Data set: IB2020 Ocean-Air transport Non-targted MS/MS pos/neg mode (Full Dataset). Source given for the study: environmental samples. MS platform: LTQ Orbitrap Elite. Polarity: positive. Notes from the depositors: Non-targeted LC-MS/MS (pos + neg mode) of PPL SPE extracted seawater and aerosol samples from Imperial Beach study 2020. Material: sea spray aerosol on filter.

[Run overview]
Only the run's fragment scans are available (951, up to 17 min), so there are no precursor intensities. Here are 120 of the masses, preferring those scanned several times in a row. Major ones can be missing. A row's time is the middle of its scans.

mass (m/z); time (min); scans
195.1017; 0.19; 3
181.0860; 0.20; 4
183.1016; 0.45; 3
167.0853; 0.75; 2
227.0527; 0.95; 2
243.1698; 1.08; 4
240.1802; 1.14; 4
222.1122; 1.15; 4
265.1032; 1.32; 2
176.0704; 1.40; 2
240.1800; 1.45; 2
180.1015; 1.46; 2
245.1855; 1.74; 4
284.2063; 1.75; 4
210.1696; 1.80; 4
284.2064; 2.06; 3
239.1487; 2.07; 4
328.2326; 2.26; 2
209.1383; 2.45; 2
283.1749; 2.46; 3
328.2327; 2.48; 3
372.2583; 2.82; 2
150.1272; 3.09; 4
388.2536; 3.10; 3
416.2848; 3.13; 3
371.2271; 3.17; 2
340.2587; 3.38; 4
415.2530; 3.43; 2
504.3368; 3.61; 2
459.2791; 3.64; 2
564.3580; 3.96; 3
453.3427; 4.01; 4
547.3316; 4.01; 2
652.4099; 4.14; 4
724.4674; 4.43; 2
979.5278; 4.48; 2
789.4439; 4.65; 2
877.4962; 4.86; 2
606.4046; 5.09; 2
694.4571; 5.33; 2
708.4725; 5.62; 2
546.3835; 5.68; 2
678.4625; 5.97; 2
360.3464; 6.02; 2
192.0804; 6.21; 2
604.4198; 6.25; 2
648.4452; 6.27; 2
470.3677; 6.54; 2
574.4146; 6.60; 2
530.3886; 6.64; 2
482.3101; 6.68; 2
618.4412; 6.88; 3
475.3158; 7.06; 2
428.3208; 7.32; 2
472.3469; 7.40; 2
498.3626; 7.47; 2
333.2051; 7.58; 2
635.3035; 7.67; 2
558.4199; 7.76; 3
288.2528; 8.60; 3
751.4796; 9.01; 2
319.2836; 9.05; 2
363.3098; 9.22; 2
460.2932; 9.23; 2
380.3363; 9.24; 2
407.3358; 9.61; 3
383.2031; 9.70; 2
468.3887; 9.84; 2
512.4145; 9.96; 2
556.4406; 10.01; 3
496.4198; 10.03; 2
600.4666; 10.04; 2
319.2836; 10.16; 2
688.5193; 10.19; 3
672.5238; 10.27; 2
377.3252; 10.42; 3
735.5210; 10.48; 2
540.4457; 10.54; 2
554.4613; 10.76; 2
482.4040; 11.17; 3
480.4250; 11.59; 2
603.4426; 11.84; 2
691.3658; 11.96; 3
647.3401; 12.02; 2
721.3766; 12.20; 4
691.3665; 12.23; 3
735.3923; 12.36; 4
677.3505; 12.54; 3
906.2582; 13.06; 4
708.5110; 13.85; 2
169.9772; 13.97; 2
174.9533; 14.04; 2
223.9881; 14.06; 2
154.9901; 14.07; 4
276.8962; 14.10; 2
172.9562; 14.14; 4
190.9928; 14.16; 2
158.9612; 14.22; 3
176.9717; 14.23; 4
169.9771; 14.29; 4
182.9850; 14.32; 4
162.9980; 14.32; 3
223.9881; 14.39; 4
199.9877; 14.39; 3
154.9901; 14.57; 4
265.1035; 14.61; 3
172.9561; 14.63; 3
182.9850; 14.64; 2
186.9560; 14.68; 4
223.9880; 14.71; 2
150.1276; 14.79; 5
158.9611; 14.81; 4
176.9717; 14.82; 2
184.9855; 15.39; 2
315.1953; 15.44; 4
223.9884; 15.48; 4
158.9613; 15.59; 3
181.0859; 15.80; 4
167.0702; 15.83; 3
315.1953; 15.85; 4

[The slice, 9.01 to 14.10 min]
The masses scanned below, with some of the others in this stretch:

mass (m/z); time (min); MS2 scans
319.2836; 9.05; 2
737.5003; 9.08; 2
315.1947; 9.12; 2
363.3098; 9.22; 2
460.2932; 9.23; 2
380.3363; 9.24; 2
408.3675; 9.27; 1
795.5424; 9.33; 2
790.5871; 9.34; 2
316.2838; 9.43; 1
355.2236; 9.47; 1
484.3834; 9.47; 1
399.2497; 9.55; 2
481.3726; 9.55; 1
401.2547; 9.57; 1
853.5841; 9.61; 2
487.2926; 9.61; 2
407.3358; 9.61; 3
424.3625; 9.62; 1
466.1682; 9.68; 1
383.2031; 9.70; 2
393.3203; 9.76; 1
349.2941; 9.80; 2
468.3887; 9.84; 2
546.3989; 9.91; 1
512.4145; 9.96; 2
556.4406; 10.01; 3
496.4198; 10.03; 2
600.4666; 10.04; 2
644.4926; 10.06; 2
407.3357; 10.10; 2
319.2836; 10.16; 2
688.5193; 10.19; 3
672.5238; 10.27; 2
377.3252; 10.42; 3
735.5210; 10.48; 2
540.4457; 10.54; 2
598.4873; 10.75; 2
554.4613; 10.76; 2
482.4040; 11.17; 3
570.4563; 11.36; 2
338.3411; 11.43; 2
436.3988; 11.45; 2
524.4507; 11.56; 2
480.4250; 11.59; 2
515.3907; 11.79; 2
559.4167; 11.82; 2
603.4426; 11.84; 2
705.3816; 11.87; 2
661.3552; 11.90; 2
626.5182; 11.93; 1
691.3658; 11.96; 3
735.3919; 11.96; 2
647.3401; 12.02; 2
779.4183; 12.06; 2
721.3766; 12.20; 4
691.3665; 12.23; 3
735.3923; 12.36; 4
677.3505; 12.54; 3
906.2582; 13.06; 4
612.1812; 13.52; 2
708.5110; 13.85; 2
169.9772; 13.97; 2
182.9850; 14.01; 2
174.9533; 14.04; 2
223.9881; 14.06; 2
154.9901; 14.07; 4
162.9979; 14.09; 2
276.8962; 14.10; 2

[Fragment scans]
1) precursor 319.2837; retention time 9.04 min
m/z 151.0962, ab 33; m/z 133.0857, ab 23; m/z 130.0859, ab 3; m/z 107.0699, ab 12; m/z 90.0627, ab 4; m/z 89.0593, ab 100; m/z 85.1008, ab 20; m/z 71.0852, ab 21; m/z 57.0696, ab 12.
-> C18H38O4, seen as [M+H]+. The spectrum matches Triethylene Glycol Monododecyl Ether, CCCCCCCCCCCCOCCOCCOCCO (MSI level 2). The spectrum does not place double bonds or branches.
Peak formulas, by exact mass: 57.0696 = C4H9+; 71.0852 = C5H11+; 85.1008 = C6H13+; 107.0699 = C4H11O3+; 151.0962 = C6H15O4+ (C12H24 lost)

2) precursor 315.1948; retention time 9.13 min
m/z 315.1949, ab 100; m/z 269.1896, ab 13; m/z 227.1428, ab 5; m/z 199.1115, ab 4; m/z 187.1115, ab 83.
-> Level 2: 1,4a-dimethyl-9-oxo-7-propan-2-yl-3,4,10,10a-tetrahydro-2H-phenanthrene-1-carboxylic acid | C20H26O3 | [M+H]+ | CC(C)c1ccc2c(c1)C(=O)CC1C(C)(C(=O)O)CCCC21C. Class: Lipids and lipid-like molecules / Prenol lipids.
Peak formulas, by exact mass: 187.1115 = C13H15O+ (C7H12O2 lost); 199.1115 = C14H15O+ (C6H12O2 lost); 227.1428 = C16H19O+ (C4H8O2 lost); 269.1896 = C19H25O+ (CH2O2 lost); 315.1949 = C20H27O3+ (precursor)

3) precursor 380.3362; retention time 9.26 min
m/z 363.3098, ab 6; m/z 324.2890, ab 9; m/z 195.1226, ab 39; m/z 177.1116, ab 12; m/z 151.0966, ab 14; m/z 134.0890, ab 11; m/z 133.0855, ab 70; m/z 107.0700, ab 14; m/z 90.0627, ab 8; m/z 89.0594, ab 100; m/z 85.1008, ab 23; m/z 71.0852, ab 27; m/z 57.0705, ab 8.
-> [M+NH4]+ of C20H42O5: 3,6,9,12-Tetraoxatetracosan-1-ol, CCCCCCCCCCCCOCCOCCOCCOCCO, or an isomer much like it. Confidence 0.97. Likely class: Organooxygen compounds.
Candidates for C20H42O5 [M+NH4]+, with the chance of each: 3,6,9,12-Tetraoxatetracosan-1-ol, CCCCCCCCCCCCOCCOCCOCCOCCO (0.40); 2-[2-[2-[2-(5-methylundecoxy)ethoxy]ethoxy]ethoxy]ethanol, CCCCCCC(C)CCCCOCCOCCOCCOCCO (0.05); none of these (0.55)
Peak formulas, by exact mass: 57.0705 = C4H9+; 71.0852 = C5H11+; 85.1008 = C6H13+; 107.0700 = C4H11O3+; 151.0966 = C6H15O4+; 195.1226 = C8H19O5+ (C12H27N lost); 363.3098 = C20H43O5+ (NH3 lost)

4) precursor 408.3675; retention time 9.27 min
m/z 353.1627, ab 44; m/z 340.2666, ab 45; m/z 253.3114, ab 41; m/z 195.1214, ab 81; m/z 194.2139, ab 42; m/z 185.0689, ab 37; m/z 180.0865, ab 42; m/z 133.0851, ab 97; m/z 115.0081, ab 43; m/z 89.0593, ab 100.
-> C22H50NO5+; most likely C22H46O5 as [M+NH4]+. No structure assigned.

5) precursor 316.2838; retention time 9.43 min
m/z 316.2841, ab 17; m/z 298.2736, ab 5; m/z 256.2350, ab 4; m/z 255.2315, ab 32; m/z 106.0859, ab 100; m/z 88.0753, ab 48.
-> Likely N,N-bis(2-hydroxyethyl)tetradecanamide, CCCCCCCCCCCCCC(=O)N(CCO)CCO or a close isomer (C18H37NO3, [M+H]+). Confidence 0.73. Likely class: Fatty Acyls.
Peak formulas, by exact mass: 88.0753 = C4H10NO+; 106.0859 = C4H12NO2+; 255.2315 = C16H31O2+ (C2H7NO lost); 298.2736 = C18H36NO2+ (H2O lost); 316.2841 = C18H38NO3+ (precursor)

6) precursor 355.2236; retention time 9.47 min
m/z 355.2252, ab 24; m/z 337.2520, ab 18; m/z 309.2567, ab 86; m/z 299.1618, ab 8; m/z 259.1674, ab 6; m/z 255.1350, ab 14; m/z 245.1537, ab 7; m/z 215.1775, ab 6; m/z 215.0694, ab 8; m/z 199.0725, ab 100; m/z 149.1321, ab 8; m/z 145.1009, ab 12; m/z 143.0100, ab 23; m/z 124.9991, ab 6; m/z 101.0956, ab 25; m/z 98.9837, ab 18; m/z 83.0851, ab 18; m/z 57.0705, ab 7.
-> Tentative composition C16H36O6P+. A better scan would help confirm this. Confidence 0.69.
Peak formulas, by exact mass: 57.0705 = C4H9+; 83.0851 = C6H11+; 98.9837 = H4O4P+; 101.0956 = C6H13O+; 124.9991 = C2H6O4P+; 143.0100 = C2H8O5P+; 145.1009 = C11H13+; 149.1321 = C11H17+; 199.0725 = C6H16O5P+ (C10H20O lost); 255.1350 = C10H24O5P+ (C6H12O lost); 299.1618 = C12H28O6P+ (C4H8 lost); 355.2252 = C16H36O6P+ (precursor)

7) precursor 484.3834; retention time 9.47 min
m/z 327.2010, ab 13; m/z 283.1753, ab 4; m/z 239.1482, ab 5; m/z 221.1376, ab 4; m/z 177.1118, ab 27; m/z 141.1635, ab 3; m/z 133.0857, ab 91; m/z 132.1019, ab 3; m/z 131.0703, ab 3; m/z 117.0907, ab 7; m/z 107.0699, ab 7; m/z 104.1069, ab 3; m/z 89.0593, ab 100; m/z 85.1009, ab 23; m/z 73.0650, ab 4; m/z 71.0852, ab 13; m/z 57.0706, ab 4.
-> [M+NH4]+ of C24H50O8; a weak lead is CCCCCCCCCCOCCOCCOCCOCCOCCOCCOCCO or something close to it. Confidence 0.66. Likely class: Organooxygen compounds.
Peak formulas, by exact mass: 71.0852 = C5H11+; 85.1009 = C6H13+; 89.0593 = C4H9O2+; 107.0699 = C4H11O3+; 117.0907 = C6H13O2+; 133.0857 = C6H13O3+; 177.1118 = C8H17O4+; 239.1482 = C10H23O6+; 327.2010 = C14H31O8+ (C10H23N lost)

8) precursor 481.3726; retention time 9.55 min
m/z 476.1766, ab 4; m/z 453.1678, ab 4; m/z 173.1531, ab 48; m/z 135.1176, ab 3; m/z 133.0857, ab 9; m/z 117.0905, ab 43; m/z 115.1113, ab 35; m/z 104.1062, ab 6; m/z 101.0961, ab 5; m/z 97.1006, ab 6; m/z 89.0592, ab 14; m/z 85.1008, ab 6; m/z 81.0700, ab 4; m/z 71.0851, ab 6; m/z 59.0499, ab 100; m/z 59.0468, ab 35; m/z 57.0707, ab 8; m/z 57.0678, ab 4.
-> C25H53O8+; most likely C25H52O8 as [M+H]+. No structure assigned. Confidence 0.81. Likely class: Organooxygen compounds.
Peak formulas, by exact mass: 57.0707 = C4H9+; 59.0499 = C3H7O+; 71.0851 = C5H11+; 81.0700 = C6H9+; 85.1008 = C6H13+; 89.0592 = C4H9O2+; 97.1006 = C7H13+; 101.0961 = C6H13O+; 115.1113 = C7H15O+; 117.0905 = C6H13O2+; 133.0857 = C6H13O3+; 173.1531 = C10H21O2+

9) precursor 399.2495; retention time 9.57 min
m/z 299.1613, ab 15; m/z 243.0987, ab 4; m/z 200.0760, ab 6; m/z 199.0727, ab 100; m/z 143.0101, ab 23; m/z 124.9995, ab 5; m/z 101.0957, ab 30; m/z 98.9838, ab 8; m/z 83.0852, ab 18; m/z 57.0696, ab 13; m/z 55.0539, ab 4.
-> Level 2: Tri(butoxyethyl)phosphate | C18H39O7P | [M+H]+ | CCCCOCCOP(=O)(OCCOCCCC)OCCOCCCC. Belongs to Organic acids and derivatives > Organic phosphoric acids and derivatives.
Peak formulas, by exact mass: 57.0696 = C4H9+; 83.0852 = C6H11+; 98.9838 = H4O4P+; 101.0957 = C6H13O+; 124.9995 = C2H6O4P+; 143.0101 = C2H8O5P+; 199.0727 = C6H16O5P+; 243.0987 = C8H20O6P+ (C10H20O lost); 299.1613 = C12H28O6P+ (C6H12O lost)

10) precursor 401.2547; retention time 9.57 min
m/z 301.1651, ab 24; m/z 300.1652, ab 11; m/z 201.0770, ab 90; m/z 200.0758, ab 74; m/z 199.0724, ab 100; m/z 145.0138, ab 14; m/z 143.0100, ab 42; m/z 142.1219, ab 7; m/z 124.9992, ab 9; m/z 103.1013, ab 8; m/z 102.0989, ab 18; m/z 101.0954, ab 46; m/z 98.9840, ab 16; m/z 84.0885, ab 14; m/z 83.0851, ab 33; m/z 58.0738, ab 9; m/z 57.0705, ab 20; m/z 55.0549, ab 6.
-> Fragments with one fitting formula: 142.1219 C8H16NO+, 101.0954 C6H13O+, 83.0851 C6H11+.

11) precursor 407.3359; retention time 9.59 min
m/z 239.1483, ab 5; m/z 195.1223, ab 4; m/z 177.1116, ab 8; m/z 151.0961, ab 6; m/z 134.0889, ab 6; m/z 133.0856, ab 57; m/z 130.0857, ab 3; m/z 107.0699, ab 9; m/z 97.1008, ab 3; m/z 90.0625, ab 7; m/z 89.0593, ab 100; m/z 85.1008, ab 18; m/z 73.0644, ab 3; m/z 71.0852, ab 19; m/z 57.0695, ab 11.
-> Level 2: Laureth-5 | C22H46O6 | [M+H]+ | CCCCCCCCCCCCOCCOCCOCCOCCOCCO Branching and double-bond position are not determined by this spectrum.
Peak formulas, by exact mass: 57.0695 = C4H9+; 71.0852 = C5H11+; 73.0644 = C4H9O+; 85.1008 = C6H13+; 97.1008 = C7H13+; 151.0961 = C6H15O4+; 195.1223 = C8H19O5+; 239.1483 = C10H23O6+ (C12H24 lost)

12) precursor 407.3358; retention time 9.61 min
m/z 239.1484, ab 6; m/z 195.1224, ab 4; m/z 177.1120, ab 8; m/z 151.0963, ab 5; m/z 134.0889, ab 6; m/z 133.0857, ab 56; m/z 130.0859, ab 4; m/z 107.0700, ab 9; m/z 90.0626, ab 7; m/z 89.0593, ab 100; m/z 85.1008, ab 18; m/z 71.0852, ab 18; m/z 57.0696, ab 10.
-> [M+H]+ of Laureth-5 (C22H46O6); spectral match. CCCCCCCCCCCCOCCOCCOCCOCCOCCO The spectrum does not place double bonds or branches. Class: Organic oxygen compounds > Organooxygen compounds.
Peak formulas, by exact mass: 57.0696 = C4H9+; 71.0852 = C5H11+; 85.1008 = C6H13+; 151.0963 = C6H15O4+; 195.1224 = C8H19O5+; 239.1484 = C10H23O6+ (C12H24 lost)

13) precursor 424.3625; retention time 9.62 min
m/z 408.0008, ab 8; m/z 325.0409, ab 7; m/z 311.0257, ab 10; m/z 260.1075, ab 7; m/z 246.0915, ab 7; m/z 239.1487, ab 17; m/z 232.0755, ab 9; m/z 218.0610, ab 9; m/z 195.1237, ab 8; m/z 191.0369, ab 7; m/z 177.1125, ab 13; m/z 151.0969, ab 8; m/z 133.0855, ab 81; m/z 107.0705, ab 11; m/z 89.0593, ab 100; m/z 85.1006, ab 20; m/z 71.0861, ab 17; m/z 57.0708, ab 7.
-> Comes out with scan 11, and the two masses fit one molecule, C22H46O6, as [M+H]+ there and [M+NH4]+ here. Likely Laureth-5, CCCCCCCCCCCCOCCOCCOCCOCCOCCO or a close isomer (C22H46O6, [M+NH4]+). Confidence 0.71. Likely class: Organooxygen compounds.
Candidates for C22H46O6 [M+NH4]+, with the chance of each: Laureth-5, CCCCCCCCCCCCOCCOCCOCCOCCOCCO (0.45); CCCCCCCCCCC(C)OCCOCCOCCOCCOCCO (0.17); CCCCCCCCCC(CC)OCCOCCOCCOCCOCCO (0.09); CCCCCCCC(CCCC)OCCOCCOCCOCCOCCO (0.04); none of these (0.25)
Peak formulas, by exact mass: 71.0861 = C5H11+; 85.1006 = C6H13+; 107.0705 = C4H11O3+; 151.0969 = C6H15O4+; 239.1487 = C10H23O6+ (C12H27N lost)

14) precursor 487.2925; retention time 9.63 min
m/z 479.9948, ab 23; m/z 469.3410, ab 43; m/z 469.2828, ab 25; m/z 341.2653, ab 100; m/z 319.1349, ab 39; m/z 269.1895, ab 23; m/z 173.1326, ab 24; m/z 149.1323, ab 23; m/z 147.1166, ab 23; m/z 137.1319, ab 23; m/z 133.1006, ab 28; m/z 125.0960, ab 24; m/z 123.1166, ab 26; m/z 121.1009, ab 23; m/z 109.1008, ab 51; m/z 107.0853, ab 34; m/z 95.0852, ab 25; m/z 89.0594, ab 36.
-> Neutral losses: H2O to 469.2828. Fragments with one fitting formula: 149.1323 C11H17+, 147.1166 C11H15+, 137.1319 C10H17+, 133.1006 C10H13+, 125.0960 C8H13O+, 123.1166 C9H15+, 121.1009 C9H13+, 109.1008 C8H13+, 107.0853 C8H11+, 95.0852 C7H11+, 89.0594 C4H9O2+.

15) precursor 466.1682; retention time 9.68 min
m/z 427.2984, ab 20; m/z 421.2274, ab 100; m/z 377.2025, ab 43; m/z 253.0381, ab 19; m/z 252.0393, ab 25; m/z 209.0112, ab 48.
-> Tentative composition C21H25N5NaO6+.

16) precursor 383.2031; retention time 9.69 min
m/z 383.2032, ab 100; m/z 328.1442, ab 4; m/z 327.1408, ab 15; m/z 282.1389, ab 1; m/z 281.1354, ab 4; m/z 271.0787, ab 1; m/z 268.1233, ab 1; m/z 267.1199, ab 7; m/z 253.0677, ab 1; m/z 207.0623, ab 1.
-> [M+Na]+ of C18H32O7, probably Tributyl citrate, CCCCOC(=O)CC(O)(CC(=O)OCCCC)C(=O)OCCCC. Confidence 0.86. Likely class: Carboxylic acids and derivatives.
Candidates for C18H32O7 [M+Na]+, with the chance of each: Tributyl citrate, CCCCOC(=O)CC(O)(CC(=O)OCCCC)C(=O)OCCCC (0.86); tris(2-methylpropyl) 2-hydroxypropane-1,2,3-tricarboxylate, CC(C)COC(=O)CC(O)(CC(=O)OCC(C)C)C(=O)OCC(C)C (0.06); none of these (0.08)
Peak formulas, by exact mass: 207.0623 = C9H12NaO4+ (C9H20O3 lost); 253.0677 = C10H14NaO6+ (C8H18O lost); 267.1199 = C12H20NaO5+ (C6H12O2 lost); 281.1354 = C13H22NaO5+ (C5H10O2 lost); 327.1408 = C14H24NaO7+ (C4H8 lost); 383.2032 = C18H32NaO7+ (precursor)

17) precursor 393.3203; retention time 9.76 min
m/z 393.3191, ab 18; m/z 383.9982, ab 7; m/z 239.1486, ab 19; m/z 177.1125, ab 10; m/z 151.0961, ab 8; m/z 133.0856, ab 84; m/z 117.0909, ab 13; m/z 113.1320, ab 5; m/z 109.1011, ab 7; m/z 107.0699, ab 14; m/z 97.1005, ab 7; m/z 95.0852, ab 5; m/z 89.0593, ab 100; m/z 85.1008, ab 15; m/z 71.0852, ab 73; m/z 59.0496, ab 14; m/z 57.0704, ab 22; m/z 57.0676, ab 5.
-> C21H45O6+; most likely C21H44O6 as [M+H]+. No structure assigned. Confidence 0.97. Likely class: Organooxygen compounds.
Candidates for C21H44O6 [M+H]+, with the chance of each: 2-[2-[2-[2-(2-undecoxyethoxy)ethoxy]ethoxy]ethoxy]ethanol, CCCCCCCCCCCOCCOCCOCCOCCOCCO (0.43); CCCCCCCC(C)CCOCCOCCOCCOCCOCCO (0.03); CCCCCCC(C)CCCOCCOCCOCCOCCOCCO (0.03); none of these (0.51)
Peak formulas, by exact mass: 57.0704 = C4H9+; 59.0496 = C3H7O+; 71.0852 = C5H11+; 85.1008 = C6H13+; 95.0852 = C7H11+; 97.1005 = C7H13+; 107.0699 = C4H11O3+; 109.1011 = C8H13+; 113.1320 = C8H17+; 117.0909 = C6H13O2+; 151.0961 = C6H15O4+; 239.1486 = C10H23O6+ (C11H22 lost); 393.3191 = C21H45O6+ (precursor)

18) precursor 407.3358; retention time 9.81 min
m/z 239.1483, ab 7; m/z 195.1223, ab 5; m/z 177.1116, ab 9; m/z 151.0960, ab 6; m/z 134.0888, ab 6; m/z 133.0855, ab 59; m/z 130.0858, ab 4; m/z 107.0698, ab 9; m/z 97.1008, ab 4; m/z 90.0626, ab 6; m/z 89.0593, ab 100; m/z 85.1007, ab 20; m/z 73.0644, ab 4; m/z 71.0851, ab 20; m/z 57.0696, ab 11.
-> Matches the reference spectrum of Laureth-5. Formula C22H46O6, ion [M+H]+, structure CCCCCCCCCCCCOCCOCCOCCOCCOCCO. Chain, branch and double-bond positions are not determined. Belongs to Organooxygen compounds.
Peak formulas, by exact mass: 57.0696 = C4H9+; 71.0851 = C5H11+; 73.0644 = C4H9O+; 85.1007 = C6H13+; 97.1008 = C7H13+; 151.0960 = C6H15O4+; 195.1223 = C8H19O5+; 239.1483 = C10H23O6+ (C12H24 lost)

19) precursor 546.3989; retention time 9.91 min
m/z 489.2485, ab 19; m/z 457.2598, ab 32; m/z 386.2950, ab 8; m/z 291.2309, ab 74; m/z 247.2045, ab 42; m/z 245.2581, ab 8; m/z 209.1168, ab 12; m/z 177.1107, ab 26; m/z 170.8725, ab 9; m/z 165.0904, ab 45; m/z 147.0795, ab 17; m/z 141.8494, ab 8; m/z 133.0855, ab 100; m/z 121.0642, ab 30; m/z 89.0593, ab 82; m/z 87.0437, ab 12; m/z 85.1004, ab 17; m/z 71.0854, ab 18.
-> C29H56NO8+; most likely C29H52O8 as [M+NH4]+. No structure assigned. Confidence 0.96.
Candidates for C29H52O8 [M+NH4]+, with the chance of each: CCCCCCCCCc1ccc(OCCOCCOCCOCCOCCOCCOCCO)cc1 (0.49); CCCCCCC(C)(C)c1ccc(OCCOCCOCCOCCOCCOCCOCCO)cc1 (0.06); CCC(C)CCC(CC)c1ccc(OCCOCCOCCOCCOCCOCCOCCO)cc1 (0.05); CC(C)CCCCCCc1ccc(OCCOCCOCCOCCOCCOCCOCCO)cc1 (0.03); none of these (0.37)
Peak formulas, by exact mass: 71.0854 = C5H11+; 85.1004 = C6H13+; 87.0437 = C4H7O2+; 121.0642 = C8H9O+; 147.0795 = C10H11O+; 165.0904 = C10H13O2+; 209.1168 = C12H17O3+; 247.2045 = C17H27O+; 291.2309 = C19H31O2+

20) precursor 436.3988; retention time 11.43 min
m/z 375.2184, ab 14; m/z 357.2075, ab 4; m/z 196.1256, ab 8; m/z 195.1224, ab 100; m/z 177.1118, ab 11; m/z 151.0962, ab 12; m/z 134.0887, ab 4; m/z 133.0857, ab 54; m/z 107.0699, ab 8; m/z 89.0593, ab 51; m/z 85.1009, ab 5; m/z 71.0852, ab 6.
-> C24H54NO5+; most likely C24H50O5 as [M+NH4]+. No structure assigned. Confidence 0.94. Likely class: Organooxygen compounds.
Candidates for C24H50O5 [M+NH4]+, with the chance of each: 2-[2-[2-(2-hexadecoxyethoxy)ethoxy]ethoxy]ethanol, CCCCCCCCCCCCCCCCOCCOCCOCCOCCO (0.51); none of these (0.49)
Peak formulas, by exact mass: 71.0852 = C5H11+; 85.1009 = C6H13+; 107.0699 = C4H11O3+; 151.0962 = C6H15O4+; 195.1224 = C8H19O5+

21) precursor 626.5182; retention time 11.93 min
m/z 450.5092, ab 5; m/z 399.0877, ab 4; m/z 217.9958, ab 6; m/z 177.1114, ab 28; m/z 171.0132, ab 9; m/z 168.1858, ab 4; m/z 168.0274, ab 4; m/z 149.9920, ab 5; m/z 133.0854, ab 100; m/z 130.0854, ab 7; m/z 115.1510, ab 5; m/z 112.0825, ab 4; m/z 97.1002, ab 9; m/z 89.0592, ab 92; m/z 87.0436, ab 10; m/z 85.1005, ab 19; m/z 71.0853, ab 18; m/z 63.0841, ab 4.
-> [M+NH4]+ of C33H68O9; a weak lead is CCCCCCCCCCCCCCCCCOCCOCCOCCOCCOCCOCCOCCOCCO or something close to it. Confidence 0.52. Likely class: Organooxygen compounds.
Candidates for C33H68O9 [M+NH4]+, with the chance of each: CCCCCCCCCCCCCCCCCOCCOCCOCCOCCOCCOCCOCCOCCO (0.39); CCCCCCCCCCCCCCCOCC(C)OCC(C)OCCOCCOCCOCCOCCOCCO (0.07); none of these (0.54)
Peak formulas, by exact mass: 71.0853 = C5H11+; 85.1005 = C6H13+; 87.0436 = C4H7O2+; 97.1002 = C7H13+

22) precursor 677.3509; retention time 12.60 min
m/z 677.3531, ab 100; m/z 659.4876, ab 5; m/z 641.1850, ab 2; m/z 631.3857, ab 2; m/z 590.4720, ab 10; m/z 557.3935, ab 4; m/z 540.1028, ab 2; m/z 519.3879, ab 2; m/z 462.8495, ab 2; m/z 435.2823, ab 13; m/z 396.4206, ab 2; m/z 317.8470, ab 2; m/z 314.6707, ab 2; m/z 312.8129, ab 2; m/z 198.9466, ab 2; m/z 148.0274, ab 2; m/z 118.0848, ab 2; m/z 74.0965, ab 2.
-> Fragments with one fitting formula: 74.0965 C4H12N+.

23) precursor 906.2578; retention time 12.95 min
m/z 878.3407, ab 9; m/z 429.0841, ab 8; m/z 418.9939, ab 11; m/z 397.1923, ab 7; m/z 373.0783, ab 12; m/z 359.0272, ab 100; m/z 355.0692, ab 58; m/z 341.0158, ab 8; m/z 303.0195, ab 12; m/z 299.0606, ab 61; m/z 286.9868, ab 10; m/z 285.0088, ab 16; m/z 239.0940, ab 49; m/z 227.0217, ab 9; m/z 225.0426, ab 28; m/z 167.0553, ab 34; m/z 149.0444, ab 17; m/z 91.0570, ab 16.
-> Reads as siloxane background ion. Confidence 0.95.

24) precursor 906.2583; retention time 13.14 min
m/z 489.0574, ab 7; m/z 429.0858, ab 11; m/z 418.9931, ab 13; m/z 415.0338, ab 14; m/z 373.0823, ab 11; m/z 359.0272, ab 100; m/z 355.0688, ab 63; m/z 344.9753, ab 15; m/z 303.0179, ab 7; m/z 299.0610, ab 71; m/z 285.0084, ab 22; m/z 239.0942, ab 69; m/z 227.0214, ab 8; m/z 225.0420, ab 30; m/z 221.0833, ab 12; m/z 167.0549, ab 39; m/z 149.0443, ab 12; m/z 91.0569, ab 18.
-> Reads as siloxane background ion. Confidence 0.95.

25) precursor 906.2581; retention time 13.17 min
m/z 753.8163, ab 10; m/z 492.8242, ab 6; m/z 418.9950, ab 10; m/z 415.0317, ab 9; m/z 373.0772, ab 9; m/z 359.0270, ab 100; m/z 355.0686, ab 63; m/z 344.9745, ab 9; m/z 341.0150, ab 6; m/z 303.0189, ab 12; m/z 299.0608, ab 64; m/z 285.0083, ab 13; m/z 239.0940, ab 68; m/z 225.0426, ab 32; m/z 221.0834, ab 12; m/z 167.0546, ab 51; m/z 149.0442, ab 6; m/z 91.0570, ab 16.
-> Reads as siloxane background ion. Confidence 0.95.

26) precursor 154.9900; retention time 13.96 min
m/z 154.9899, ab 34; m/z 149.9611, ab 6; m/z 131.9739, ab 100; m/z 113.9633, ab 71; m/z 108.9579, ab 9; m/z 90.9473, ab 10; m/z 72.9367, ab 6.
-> Reads as inorganic or metal-containing ion. Confidence 0.80.

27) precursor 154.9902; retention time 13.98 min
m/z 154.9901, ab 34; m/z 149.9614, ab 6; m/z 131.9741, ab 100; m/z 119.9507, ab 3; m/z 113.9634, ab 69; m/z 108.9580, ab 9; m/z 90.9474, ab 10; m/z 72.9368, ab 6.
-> Reads as inorganic or metal-containing ion. Confidence 0.80.

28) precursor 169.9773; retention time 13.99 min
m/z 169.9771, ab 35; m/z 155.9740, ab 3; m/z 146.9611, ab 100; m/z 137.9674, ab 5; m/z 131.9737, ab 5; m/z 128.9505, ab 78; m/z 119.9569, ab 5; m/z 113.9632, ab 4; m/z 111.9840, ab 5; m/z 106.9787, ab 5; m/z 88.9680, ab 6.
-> Reads as inorganic or metal-containing ion. Confidence 0.80.

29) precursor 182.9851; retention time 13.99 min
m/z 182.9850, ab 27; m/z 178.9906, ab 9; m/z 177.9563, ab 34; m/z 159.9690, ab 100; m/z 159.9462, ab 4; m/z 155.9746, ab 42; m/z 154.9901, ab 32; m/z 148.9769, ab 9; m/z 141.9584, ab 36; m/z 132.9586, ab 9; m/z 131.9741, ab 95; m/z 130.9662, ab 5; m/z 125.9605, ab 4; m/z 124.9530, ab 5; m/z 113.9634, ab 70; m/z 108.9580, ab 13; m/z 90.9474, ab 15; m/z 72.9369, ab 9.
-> Reads as inorganic or metal-containing ion. Confidence 0.80.

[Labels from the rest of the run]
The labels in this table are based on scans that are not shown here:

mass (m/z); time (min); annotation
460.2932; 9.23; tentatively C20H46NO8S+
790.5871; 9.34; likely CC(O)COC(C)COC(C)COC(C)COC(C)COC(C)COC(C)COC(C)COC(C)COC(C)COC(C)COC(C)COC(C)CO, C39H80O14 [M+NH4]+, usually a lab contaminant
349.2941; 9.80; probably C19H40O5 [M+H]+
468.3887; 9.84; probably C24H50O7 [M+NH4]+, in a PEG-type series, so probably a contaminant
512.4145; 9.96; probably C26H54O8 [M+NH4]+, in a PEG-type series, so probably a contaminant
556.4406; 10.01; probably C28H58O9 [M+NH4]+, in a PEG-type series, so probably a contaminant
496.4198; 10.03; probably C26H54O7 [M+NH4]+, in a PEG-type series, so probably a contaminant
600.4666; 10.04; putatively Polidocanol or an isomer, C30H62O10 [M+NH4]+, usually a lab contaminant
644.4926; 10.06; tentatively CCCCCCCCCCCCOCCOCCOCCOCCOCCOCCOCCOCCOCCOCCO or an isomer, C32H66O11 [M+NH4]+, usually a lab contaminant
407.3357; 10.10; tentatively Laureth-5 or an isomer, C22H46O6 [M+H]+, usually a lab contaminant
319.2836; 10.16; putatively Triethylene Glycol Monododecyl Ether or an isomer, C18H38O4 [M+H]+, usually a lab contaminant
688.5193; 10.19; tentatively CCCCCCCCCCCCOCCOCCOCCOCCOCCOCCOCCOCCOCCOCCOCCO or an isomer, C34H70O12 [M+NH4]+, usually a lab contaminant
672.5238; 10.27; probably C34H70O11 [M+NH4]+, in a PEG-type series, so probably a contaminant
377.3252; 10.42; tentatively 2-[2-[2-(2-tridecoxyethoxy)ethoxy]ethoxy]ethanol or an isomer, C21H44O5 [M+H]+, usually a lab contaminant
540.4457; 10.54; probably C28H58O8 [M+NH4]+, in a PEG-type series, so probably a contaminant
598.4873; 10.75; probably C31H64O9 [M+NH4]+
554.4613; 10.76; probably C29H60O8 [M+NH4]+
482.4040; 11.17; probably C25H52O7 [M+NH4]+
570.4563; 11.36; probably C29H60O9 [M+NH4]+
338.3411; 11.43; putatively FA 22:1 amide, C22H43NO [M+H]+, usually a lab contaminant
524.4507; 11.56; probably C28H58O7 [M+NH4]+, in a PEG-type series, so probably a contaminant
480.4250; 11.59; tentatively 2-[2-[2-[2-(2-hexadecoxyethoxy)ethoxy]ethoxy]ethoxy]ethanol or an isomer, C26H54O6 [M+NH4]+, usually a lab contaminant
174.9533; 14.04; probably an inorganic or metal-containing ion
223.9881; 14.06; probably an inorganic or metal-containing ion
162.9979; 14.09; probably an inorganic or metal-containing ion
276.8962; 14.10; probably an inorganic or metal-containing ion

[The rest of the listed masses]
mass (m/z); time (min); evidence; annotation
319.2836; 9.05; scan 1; putatively Triethylene Glycol Monododecyl Ether or an isomer, C18H38O4 [M+H]+, usually a lab contaminant
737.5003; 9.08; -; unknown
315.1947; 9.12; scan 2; putatively 1,4a-dimethyl-9-oxo-7-propan-2-yl-3,4,10,10a-tetrahydro-2H-phenanthrene-1-carboxylic acid, C20H26O3 [M+H]+
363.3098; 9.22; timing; probably [M+H]+ of the molecule that gives 380.3363 (3,6,9,12-Tetraoxatetracosan-1-ol or an isomer), usually a lab contaminant
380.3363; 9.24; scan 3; 3,6,9,12-Tetraoxatetracosan-1-ol or an isomer, C20H42O5 [M+NH4]+, usually a lab contaminant
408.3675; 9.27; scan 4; probably C22H46O5 [M+NH4]+
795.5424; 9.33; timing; probably [M+Na]+ of the molecule that gives 790.5871 (C39H80O14), usually a lab contaminant
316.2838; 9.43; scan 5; likely N,N-bis(2-hydroxyethyl)tetradecanamide or an isomer, C18H37NO3 [M+H]+, usually a lab contaminant
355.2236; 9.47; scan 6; tentatively C16H36O6P+
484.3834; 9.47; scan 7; tentatively CCCCCCCCCCOCCOCCOCCOCCOCCOCCOCCO or an isomer, C24H50O8 [M+NH4]+, usually a lab contaminant
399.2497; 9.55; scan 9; putatively Tri(butoxyethyl)phosphate, C18H39O7P [M+H]+, usually a lab contaminant
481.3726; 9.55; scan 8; probably C25H52O8 [M+H]+
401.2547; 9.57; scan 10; unknown
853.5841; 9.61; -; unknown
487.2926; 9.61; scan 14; unknown
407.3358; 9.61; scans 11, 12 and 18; putatively Laureth-5 or an isomer, C22H46O6 [M+H]+, usually a lab contaminant
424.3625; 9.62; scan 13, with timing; probably [M+NH4]+ of the molecule that gives 407.3358 (putatively Laureth-5 or an isomer), usually a lab contaminant
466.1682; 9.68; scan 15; tentatively C21H25N5NaO6+
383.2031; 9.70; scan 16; likely Tributyl citrate, C18H32O7 [M+Na]+, usually a lab contaminant
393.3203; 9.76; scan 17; probably C21H44O6 [M+H]+
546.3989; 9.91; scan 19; probably C29H52O8 [M+NH4]+
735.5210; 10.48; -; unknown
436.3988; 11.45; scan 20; probably C24H50O5 [M+NH4]+, in a PEG-type series, so probably a contaminant
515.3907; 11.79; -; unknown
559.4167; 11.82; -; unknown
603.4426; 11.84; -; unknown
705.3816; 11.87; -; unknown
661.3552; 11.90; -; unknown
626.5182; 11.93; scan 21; tentatively CCCCCCCCCCCCCCCCCOCCOCCOCCOCCOCCOCCOCCOCCO or an isomer, C33H68O9 [M+NH4]+, usually a lab contaminant
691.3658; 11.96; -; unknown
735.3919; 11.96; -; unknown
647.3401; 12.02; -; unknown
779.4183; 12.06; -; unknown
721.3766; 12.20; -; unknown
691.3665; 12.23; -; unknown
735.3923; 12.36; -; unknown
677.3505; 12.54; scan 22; unknown
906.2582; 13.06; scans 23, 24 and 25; probably a siloxane background ion
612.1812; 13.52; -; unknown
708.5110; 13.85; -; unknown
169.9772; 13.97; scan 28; probably an inorganic or metal-containing ion
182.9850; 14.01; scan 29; probably an inorganic or metal-containing ion
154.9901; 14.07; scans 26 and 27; probably an inorganic or metal-containing ion

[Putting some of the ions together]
- At 9.24 min, 2 masses probably come from one molecule, 3,6,9,12-Tetraoxatetracosan-1-ol or an isomer (C20H42O5), usually a lab contaminant: 380.3363 [M+NH4]+ and 363.3098 [M+H]+.
- At 9.34 min, 2 masses probably come from one molecule, likely CC(O)COC(C)COC(C)COC(C)COC(C)COC(C)COC(C)COC(C)COC(C)COC(C)COC(C)COC(C)COC(C)CO (C39H80O14), usually a lab contaminant: 790.5871 [M+NH4]+ and 795.5424 [M+Na]+.
- At 9.61 min, 2 masses probably come from one molecule, putatively Laureth-5 or an isomer (C22H46O6), usually a lab contaminant: 407.3358 [M+H]+ and 424.3625 [M+NH4]+.